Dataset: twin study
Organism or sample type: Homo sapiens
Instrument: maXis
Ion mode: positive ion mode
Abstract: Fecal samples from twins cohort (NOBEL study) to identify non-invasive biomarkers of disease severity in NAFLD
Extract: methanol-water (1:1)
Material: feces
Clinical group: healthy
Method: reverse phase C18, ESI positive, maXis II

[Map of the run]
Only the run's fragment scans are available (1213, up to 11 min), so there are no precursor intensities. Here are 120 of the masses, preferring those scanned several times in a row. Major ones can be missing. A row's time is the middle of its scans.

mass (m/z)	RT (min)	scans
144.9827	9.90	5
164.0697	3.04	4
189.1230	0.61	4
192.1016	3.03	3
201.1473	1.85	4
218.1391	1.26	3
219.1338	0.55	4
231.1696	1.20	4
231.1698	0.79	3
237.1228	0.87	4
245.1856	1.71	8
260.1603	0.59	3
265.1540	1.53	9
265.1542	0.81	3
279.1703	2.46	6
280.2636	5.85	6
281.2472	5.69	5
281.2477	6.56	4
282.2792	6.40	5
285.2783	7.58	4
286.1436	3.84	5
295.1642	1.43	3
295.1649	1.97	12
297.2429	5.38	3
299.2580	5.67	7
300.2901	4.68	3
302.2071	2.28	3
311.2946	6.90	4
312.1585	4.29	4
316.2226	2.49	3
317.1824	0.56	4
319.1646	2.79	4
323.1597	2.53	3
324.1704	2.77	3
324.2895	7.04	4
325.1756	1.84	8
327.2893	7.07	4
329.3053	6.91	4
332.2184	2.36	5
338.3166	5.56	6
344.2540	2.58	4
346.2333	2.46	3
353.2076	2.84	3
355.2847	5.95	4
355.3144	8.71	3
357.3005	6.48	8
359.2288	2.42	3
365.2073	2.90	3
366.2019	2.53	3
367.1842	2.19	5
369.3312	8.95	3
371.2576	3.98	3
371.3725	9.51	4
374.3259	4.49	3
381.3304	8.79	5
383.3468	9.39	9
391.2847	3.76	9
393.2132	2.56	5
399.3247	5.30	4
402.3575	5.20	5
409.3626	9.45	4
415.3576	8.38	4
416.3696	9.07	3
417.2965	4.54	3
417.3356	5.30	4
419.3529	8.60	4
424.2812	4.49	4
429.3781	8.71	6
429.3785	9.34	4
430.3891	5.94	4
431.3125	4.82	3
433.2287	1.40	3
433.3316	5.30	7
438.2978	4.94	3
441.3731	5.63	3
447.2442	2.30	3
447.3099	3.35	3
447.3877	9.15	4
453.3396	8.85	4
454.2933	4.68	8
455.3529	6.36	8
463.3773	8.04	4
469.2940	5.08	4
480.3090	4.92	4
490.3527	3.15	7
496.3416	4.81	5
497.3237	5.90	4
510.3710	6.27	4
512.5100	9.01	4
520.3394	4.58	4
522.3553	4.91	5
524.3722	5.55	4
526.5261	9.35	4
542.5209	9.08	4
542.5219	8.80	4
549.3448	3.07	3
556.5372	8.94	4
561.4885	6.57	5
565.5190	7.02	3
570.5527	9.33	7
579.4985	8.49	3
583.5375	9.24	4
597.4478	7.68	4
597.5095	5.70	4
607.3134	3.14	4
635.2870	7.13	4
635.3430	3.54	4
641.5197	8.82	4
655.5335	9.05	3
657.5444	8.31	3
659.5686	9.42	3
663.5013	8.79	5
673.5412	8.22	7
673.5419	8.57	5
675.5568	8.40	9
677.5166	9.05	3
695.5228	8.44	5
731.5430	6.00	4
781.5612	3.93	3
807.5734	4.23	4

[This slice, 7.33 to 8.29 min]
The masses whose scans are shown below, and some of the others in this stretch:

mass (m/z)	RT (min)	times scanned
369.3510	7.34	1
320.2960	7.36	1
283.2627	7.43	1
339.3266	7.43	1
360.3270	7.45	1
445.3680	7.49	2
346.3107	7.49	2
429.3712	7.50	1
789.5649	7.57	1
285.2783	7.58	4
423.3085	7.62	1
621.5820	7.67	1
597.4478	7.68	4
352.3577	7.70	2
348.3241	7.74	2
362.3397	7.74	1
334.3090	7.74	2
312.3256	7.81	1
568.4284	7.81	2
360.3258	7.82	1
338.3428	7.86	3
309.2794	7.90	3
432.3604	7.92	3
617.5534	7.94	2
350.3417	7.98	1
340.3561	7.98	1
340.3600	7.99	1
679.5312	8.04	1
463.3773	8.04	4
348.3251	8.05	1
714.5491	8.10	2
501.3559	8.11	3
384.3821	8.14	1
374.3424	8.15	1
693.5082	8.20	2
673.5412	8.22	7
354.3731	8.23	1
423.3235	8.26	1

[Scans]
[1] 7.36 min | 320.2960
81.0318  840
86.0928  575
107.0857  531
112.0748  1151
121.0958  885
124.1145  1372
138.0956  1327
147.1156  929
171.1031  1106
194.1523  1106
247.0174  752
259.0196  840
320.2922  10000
Ion formula probably C21H38NO+. This scan alone may not settle the call.

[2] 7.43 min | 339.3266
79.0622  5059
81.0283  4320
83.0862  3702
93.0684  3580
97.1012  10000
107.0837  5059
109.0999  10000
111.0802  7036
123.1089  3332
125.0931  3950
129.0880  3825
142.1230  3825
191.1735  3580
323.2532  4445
Composition C22H43O2+; not identified further. This scan alone may not settle the call.

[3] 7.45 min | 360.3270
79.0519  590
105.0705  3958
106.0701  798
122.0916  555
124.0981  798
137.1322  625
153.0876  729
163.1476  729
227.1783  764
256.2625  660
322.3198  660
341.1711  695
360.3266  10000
Composition C24H42NO+; not identified further.

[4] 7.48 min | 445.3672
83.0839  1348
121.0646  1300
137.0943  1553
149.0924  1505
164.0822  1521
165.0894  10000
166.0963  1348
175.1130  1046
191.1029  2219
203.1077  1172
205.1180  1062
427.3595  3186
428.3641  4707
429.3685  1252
Composition C29H49O3+; not identified further. This scan alone may not settle the call. (p = 0.96).
Fragment ions:
- m/z 121.0646 C8H9O+
- m/z 164.0822 C10H12O2+•
- m/z 165.0894 C10H13O2+
- m/z 428.3641 C29H48O2+•

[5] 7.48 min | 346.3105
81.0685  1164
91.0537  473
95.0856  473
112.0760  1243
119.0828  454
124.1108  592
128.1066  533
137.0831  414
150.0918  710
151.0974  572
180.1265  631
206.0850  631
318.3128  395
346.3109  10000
Ion formula probably C23H40NO+. (p = 0.65).
Fragment ions:
- m/z 81.0685 C6H9+
- m/z 91.0537 C7H7+
- m/z 95.0856 C7H11+
- m/z 112.0760 C6H10NO+
- m/z 124.1108 C8H14N+
- m/z 128.1066 C7H14NO+
- m/z 137.0831 C8H11NO+•
- m/z 318.3128 C22H40N+
- m/z 346.3109 C23H40NO+ precursor
Candidates for C23H39NO [M+H]+, with the chance of each:
- CC(C)=CCCC(C)=CCNCCCOC1C2CC3CC(C2)CC1C3: 0.05
- CCCCN1C(=O)CCC2(C)C3CCC4(C)CCCC4C3C(C)CC12: 0.03
- something else: 0.92

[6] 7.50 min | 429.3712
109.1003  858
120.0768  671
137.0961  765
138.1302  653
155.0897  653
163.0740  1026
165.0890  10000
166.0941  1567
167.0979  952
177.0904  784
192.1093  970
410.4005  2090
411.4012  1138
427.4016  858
Composition C29H49O2+; not identified further. Much of the strong signal is not assigned to this ion.

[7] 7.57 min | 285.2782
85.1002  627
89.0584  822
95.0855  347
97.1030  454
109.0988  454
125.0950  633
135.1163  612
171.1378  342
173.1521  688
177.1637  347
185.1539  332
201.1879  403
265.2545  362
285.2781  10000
Tentatively the lipid FA 18:0 (C18H36O2, [M+H]+).

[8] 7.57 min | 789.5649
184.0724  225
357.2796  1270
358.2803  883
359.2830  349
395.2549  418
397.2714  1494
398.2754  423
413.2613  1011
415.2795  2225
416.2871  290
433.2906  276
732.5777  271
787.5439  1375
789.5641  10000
Ion formula probably C48H78NaO7+. (p = 0.63).
Fragment ions:
- m/z 415.2795 C24H40NaO4+
- m/z 416.2871 C24H41NaO4+•
- m/z 789.5641 C48H78NaO7+ precursor
Candidates for C48H78O7 [M+Na]+, with the chance of each:
- CC(CCC(=O)OC1CCC2(C)C(C1)CC(O)C1C2CCC2(C)C(C(C)CCC(=O)O)CCC12)C1CCC2C3C(O)CC4CC(O)CCC4(C)C3CCC12C: 0.15
- CC(CCC(=O)O)C1CCC2C3C(O)CC4CC(OC(=O)CCC(C)C5CCC6C7CCC8CC(O)CCC8(C)C7CC(O)C56C)CCC4(C)C3CCC12C: 0.06
- something else: 0.79

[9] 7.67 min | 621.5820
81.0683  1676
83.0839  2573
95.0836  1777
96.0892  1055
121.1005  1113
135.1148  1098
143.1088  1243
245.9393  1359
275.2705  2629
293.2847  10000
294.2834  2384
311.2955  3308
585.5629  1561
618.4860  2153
Ion formula probably C40H77O4+.

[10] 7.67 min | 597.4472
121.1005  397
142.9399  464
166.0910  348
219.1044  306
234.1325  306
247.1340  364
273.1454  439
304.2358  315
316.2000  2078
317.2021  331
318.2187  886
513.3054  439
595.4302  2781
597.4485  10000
Ion formula probably C38H61O5+. This scan alone may not settle the call.

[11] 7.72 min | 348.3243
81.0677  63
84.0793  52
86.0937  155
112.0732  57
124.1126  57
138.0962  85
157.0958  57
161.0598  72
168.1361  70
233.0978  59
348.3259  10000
Ion formula probably C23H42NO+.

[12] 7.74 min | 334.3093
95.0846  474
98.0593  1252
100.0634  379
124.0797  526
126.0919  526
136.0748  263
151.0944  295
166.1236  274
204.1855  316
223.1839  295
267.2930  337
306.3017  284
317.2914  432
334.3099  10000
Ion formula probably C22H40NO+.

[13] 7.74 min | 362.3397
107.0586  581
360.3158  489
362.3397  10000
Ion formula probably C24H44NO+. This scan alone may not settle the call.

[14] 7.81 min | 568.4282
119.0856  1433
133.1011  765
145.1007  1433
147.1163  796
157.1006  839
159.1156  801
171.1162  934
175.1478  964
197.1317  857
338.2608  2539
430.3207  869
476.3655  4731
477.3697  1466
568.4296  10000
Low-mass fragments fit 171.1162 C13H15+, 159.1156 C12H15+, 157.1006 C12H13+, 147.1163 C11H15+, 145.1007 C11H13+, 133.1011 C10H13+, 119.0856 C9H11+.

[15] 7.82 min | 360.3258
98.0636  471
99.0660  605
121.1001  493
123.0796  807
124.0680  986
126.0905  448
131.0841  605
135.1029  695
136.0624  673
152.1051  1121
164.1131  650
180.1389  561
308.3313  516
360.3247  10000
Low-mass fragments fit 131.0841 C10H11+, 121.1001 C9H13+.

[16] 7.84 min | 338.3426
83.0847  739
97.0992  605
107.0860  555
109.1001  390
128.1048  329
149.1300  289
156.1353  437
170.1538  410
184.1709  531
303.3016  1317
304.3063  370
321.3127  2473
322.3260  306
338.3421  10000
Probably FA 22:1 amide, C22H43NO, as [M+H]+. (p = 0.88).
Fragment ions:
- m/z 83.0847 C6H11+
- m/z 107.0860 C8H11+
- m/z 109.1001 C8H13+
- m/z 170.1538 C10H20NO+
- m/z 303.3016 C22H39+
- m/z 321.3127 C22H41O+
- m/z 338.3421 C22H44NO+ precursor

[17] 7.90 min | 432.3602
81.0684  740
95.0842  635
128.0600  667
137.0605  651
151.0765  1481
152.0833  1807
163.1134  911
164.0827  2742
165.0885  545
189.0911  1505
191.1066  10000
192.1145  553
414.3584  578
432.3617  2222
Low-mass fragments fit 95.0842 C7H11+. Ranked ion formulas (unconfirmed): C24H51NO3P+ 0.09.

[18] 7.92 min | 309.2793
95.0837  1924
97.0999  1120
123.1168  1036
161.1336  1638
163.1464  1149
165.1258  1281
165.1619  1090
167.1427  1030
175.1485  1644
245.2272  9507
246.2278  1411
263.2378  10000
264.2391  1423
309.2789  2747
Composition C20H37O2+; not identified further. This scan alone may not settle the call.

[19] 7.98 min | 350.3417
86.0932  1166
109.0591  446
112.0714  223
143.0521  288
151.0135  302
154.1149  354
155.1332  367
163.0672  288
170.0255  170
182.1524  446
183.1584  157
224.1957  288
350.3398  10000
Ion formula probably C23H44NO+. This scan alone may not settle the call.

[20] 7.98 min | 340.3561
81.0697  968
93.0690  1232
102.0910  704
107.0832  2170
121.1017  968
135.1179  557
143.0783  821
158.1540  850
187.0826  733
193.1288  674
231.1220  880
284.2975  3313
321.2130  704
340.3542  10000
Composition C22H46NO+; not identified further. This scan alone may not settle the call.

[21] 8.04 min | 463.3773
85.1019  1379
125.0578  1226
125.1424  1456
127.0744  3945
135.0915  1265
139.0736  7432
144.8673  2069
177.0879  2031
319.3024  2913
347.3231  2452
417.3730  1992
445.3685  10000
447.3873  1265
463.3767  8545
Composition C29H51O4+; not identified further. This scan alone may not settle the call.

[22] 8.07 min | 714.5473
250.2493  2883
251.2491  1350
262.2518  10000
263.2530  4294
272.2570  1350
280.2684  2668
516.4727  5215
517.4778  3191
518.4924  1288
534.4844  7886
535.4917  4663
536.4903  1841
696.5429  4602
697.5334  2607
Probably HexCer 34:2;O3, C40H75NO9, as [M+H]+. (p = 0.74).
Fragment ions:
- m/z 262.2518 C18H32N+
- m/z 272.2570 C16H34NO2+
- m/z 517.4778 C31H65O5+
- m/z 518.4924 C34H64NO2+
- m/z 534.4844 C34H64NO3+

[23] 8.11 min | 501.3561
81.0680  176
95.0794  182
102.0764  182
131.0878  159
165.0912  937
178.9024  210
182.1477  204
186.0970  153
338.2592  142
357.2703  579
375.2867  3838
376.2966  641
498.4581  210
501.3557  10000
Ion formula probably C29H50NaO5+. Another ion of the same compound would help confirm this. (p = 0.57).
Fragment ions:
- m/z 165.0912 C10H13O2+
- m/z 376.2966 C24H40O3+•
- m/z 501.3557 C29H50NaO5+ precursor

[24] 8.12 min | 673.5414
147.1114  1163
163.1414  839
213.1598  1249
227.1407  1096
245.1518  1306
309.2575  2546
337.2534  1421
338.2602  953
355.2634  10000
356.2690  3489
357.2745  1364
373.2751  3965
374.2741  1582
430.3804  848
Likely formula C42H72O6 ([M+H]+, ion C42H73O6+). (p = 0.94). Class: Steroids and steroid derivatives.
Fragment ions:
- m/z 227.1407 C16H19O+
- m/z 245.1518 C16H21O2+
- m/z 309.2575 C23H33+
- m/z 355.2634 C24H35O2+
Candidates for C42H72O6 [M+H]+, with the chance of each:
- CCCCCCC(O)CCCCCCCCCCC(=O)OC1CCC2(C)C(CCC3C2CC(=O)C2(C)C(C(C)CCC(=O)O)CCC32)C1 (in silico): 0.06
- CCCCCCCCC=CCCCCCCCC(=O)OC1CCC2(C)C(C1)CC(O)C1C2CC(O)C2(C)C(C(C)CCC(=O)O)CCC12: 0.04
- CCCCCCC(O)CCCCCCCCCCC(=O)OC1CCC2(C)C(C1)C(=O)CC1C2CCC2(C)C(C(C)CCC(=O)O)CCC12 (in silico): 0.03
- CCCCCCC(CCCCCCCCCCC(=O)O)OC(=O)CCC(C)C1CCC2C3CCC4CC(O)CCC4(C)C3CC(=O)C12C (in silico): 0.03
- something else: 0.84

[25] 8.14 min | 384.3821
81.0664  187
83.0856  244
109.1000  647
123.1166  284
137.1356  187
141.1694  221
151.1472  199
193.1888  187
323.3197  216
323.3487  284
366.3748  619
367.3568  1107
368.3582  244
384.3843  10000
Composition C24H50NO2+; not identified further.

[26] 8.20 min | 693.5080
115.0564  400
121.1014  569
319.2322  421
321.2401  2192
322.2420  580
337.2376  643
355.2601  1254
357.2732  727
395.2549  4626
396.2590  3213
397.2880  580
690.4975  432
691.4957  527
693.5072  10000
Tentatively cholic acid-C18:2, CCCCCC=CCC=CCCCCCCCC(=O)OC1CCC2(C)C(C1)CC(O)C1C2CC(O)C2(C)C(C(C)CCC(=O)O)CCC12 or a related isomer (C42H70O6, [M+Na]+). Another ion of the same compound would help confirm this. (p = 0.68).
Fragment ions:
- m/z 121.1014 C9H13+
- m/z 337.2376 C20H33O4+
- m/z 357.2732 C22H38NaO2+
- m/z 693.5072 C42H70NaO6+ precursor

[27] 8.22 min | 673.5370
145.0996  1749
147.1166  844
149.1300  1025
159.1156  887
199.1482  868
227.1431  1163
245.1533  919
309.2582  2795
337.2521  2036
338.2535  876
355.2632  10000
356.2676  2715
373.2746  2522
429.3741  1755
Likely formula C42H72O6 ([M+H]+, ion C42H73O6+). (p = 0.93). Class: Steroids and steroid derivatives.
Fragment ions:
- m/z 145.0996 C11H13+
- m/z 147.1166 C11H15+
- m/z 159.1156 C12H15+
- m/z 199.1482 C15H19+
- m/z 227.1431 C16H19O+
- m/z 245.1533 C16H21O2+
- m/z 337.2521 C24H33O+
- m/z 355.2632 C24H35O2+
Candidates for C42H72O6 [M+H]+, with the chance of each:
- CCCCCCC(O)CCCCCCCCCCC(=O)OC1CCC2(C)C(CCC3C2CC(=O)C2(C)C(C(C)CCC(=O)O)CCC32)C1 (in silico): 0.09
- CCCCCCCCC=CCCCCCCCC(=O)OC1CCC2(C)C(C1)CC(O)C1C2CC(O)C2(C)C(C(C)CCC(=O)O)CCC12: 0.07
- something else: 0.84

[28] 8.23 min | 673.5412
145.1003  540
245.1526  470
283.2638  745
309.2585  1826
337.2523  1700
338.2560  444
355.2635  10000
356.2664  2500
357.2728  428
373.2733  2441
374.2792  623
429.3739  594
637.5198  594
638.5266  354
Likely formula C42H72O6 ([M+H]+, ion C42H73O6+). (p = 0.94). Class: Steroids and steroid derivatives.
Fragment ions:
- m/z 145.1003 C11H13+
- m/z 245.1526 C16H21O2+
- m/z 337.2523 C24H33O+
- m/z 355.2635 C24H35O2+
- m/z 373.2733 C24H37O3+
- m/z 637.5198 C42H69O4+
Candidates for C42H72O6 [M+H]+, with the chance of each:
- CCCCCCC(O)CCCCCCCCCCC(=O)OC1CCC2(C)C(CCC3C2CC(=O)C2(C)C(C(C)CCC(=O)O)CCC32)C1 (in silico): 0.09
- CCCCCCCCC=CCCCCCCCC(=O)OC1CCC2(C)C(C1)CC(O)C1C2CC(O)C2(C)C(C(C)CCC(=O)O)CCC12: 0.07
- something else: 0.84

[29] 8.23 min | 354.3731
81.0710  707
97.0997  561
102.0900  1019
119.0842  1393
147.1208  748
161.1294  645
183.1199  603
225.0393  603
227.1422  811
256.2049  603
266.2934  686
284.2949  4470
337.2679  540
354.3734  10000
Ion formula probably C23H48NO+.

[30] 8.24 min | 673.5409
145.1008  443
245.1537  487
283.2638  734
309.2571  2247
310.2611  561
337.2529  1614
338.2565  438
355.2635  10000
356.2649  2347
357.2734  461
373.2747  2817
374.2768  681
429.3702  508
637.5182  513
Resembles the [M+H]+ spectrum of *OC1CCC2(C)C(C1)CC(O)C1C2CC(O)C2(C)C(C(C)CCC(=O)O)CCC12 with * = one 22:2 acyl chain (m/z 727.5871); the precursor differs by -C4H6. So [M+H]+ of C42H72O6. The formula is firmer than the structure.
Fragment ions:
- m/z 145.1008 C11H13+
- m/z 245.1537 C16H21O2+
- m/z 337.2529 C24H33O+
- m/z 355.2635 C24H35O2+
- m/z 637.5182 C42H69O4+

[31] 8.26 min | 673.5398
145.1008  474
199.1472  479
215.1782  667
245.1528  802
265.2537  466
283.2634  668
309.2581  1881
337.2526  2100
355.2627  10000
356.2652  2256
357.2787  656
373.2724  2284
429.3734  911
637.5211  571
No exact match. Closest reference: *OC1CCC2(C)C(C1)CC(O)C1C2CC(O)C2(C)C(C(C)CCC(=O)O)CCC12 with * = one 18:2 acyl chain ([M+H]+ 671.5245), shifted by +2.0157 (+H2). That gives C42H72O6 ([M+H]+). The formula is firmer than the structure.
Fragment ions:
- m/z 145.1008 C11H13+
- m/z 199.1472 C15H19+
- m/z 215.1782 C16H23+
- m/z 245.1528 C16H21O2+
- m/z 337.2526 C24H33O+
- m/z 355.2627 C24H35O2+
- m/z 357.2787 C24H37O2+
- m/z 373.2724 C24H37O3+

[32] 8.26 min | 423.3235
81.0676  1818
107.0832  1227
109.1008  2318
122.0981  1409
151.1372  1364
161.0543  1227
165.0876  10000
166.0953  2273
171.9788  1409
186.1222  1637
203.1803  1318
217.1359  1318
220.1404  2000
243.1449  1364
Composition C29H43O2+; not identified further. This scan alone may not settle the call. Much of the strong signal is not assigned to this ion.

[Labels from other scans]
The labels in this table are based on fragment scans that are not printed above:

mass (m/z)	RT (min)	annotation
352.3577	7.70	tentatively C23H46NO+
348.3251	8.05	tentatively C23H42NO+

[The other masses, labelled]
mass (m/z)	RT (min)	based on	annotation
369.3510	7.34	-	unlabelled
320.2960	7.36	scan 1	tentatively C21H38NO+
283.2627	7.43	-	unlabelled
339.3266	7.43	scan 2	probably C22H43O2+
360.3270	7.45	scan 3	probably C24H42NO+
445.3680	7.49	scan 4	probably C29H49O3+
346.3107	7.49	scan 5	tentatively C23H40NO+
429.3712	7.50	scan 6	probably C29H49O2+ (the spectrum may be mixed)
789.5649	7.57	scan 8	tentatively C48H78NaO7+
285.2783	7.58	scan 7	tentatively FA 18:0, C18H36O2 [M+H]+
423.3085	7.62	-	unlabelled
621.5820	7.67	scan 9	tentatively C40H77O4+
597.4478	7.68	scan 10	tentatively C38H61O5+
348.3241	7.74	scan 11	tentatively C23H42NO+
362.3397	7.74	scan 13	tentatively C24H44NO+
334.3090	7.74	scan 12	tentatively C22H40NO+
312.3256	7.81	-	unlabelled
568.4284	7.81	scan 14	unlabelled
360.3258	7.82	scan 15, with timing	probably [M+Na]+ of the molecule that gives 338.3428 (likely FA 22:1 amide), usually a lab contaminant
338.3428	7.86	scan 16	likely FA 22:1 amide, C22H43NO [M+H]+, usually a lab contaminant
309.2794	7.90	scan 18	probably C20H37O2+
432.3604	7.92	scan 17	unlabelled
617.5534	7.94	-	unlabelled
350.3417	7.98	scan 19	tentatively C23H44NO+
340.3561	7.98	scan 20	probably C22H46NO+
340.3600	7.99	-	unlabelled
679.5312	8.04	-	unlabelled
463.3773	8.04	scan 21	probably C29H51O4+
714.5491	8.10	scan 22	likely HexCer 34:2;O3, C40H75NO9 [M+H]+
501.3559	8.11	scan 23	tentatively C29H50NaO5+
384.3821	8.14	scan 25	probably C24H50NO2+
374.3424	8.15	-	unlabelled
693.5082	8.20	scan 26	tentatively cholic acid-C18:2 or an isomer, C42H70O6 [M+Na]+
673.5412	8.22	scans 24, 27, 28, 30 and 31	probably C42H72O6 [M+H]+
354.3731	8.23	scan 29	tentatively C23H48NO+
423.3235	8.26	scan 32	probably C29H43O2+ (the spectrum may be mixed)

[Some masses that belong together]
- At 7.86 min, 2 masses probably come from one molecule, likely FA 22:1 amide (C22H43NO), usually a lab contaminant: 338.3428 [M+H]+ and 360.3258 [M+Na]+.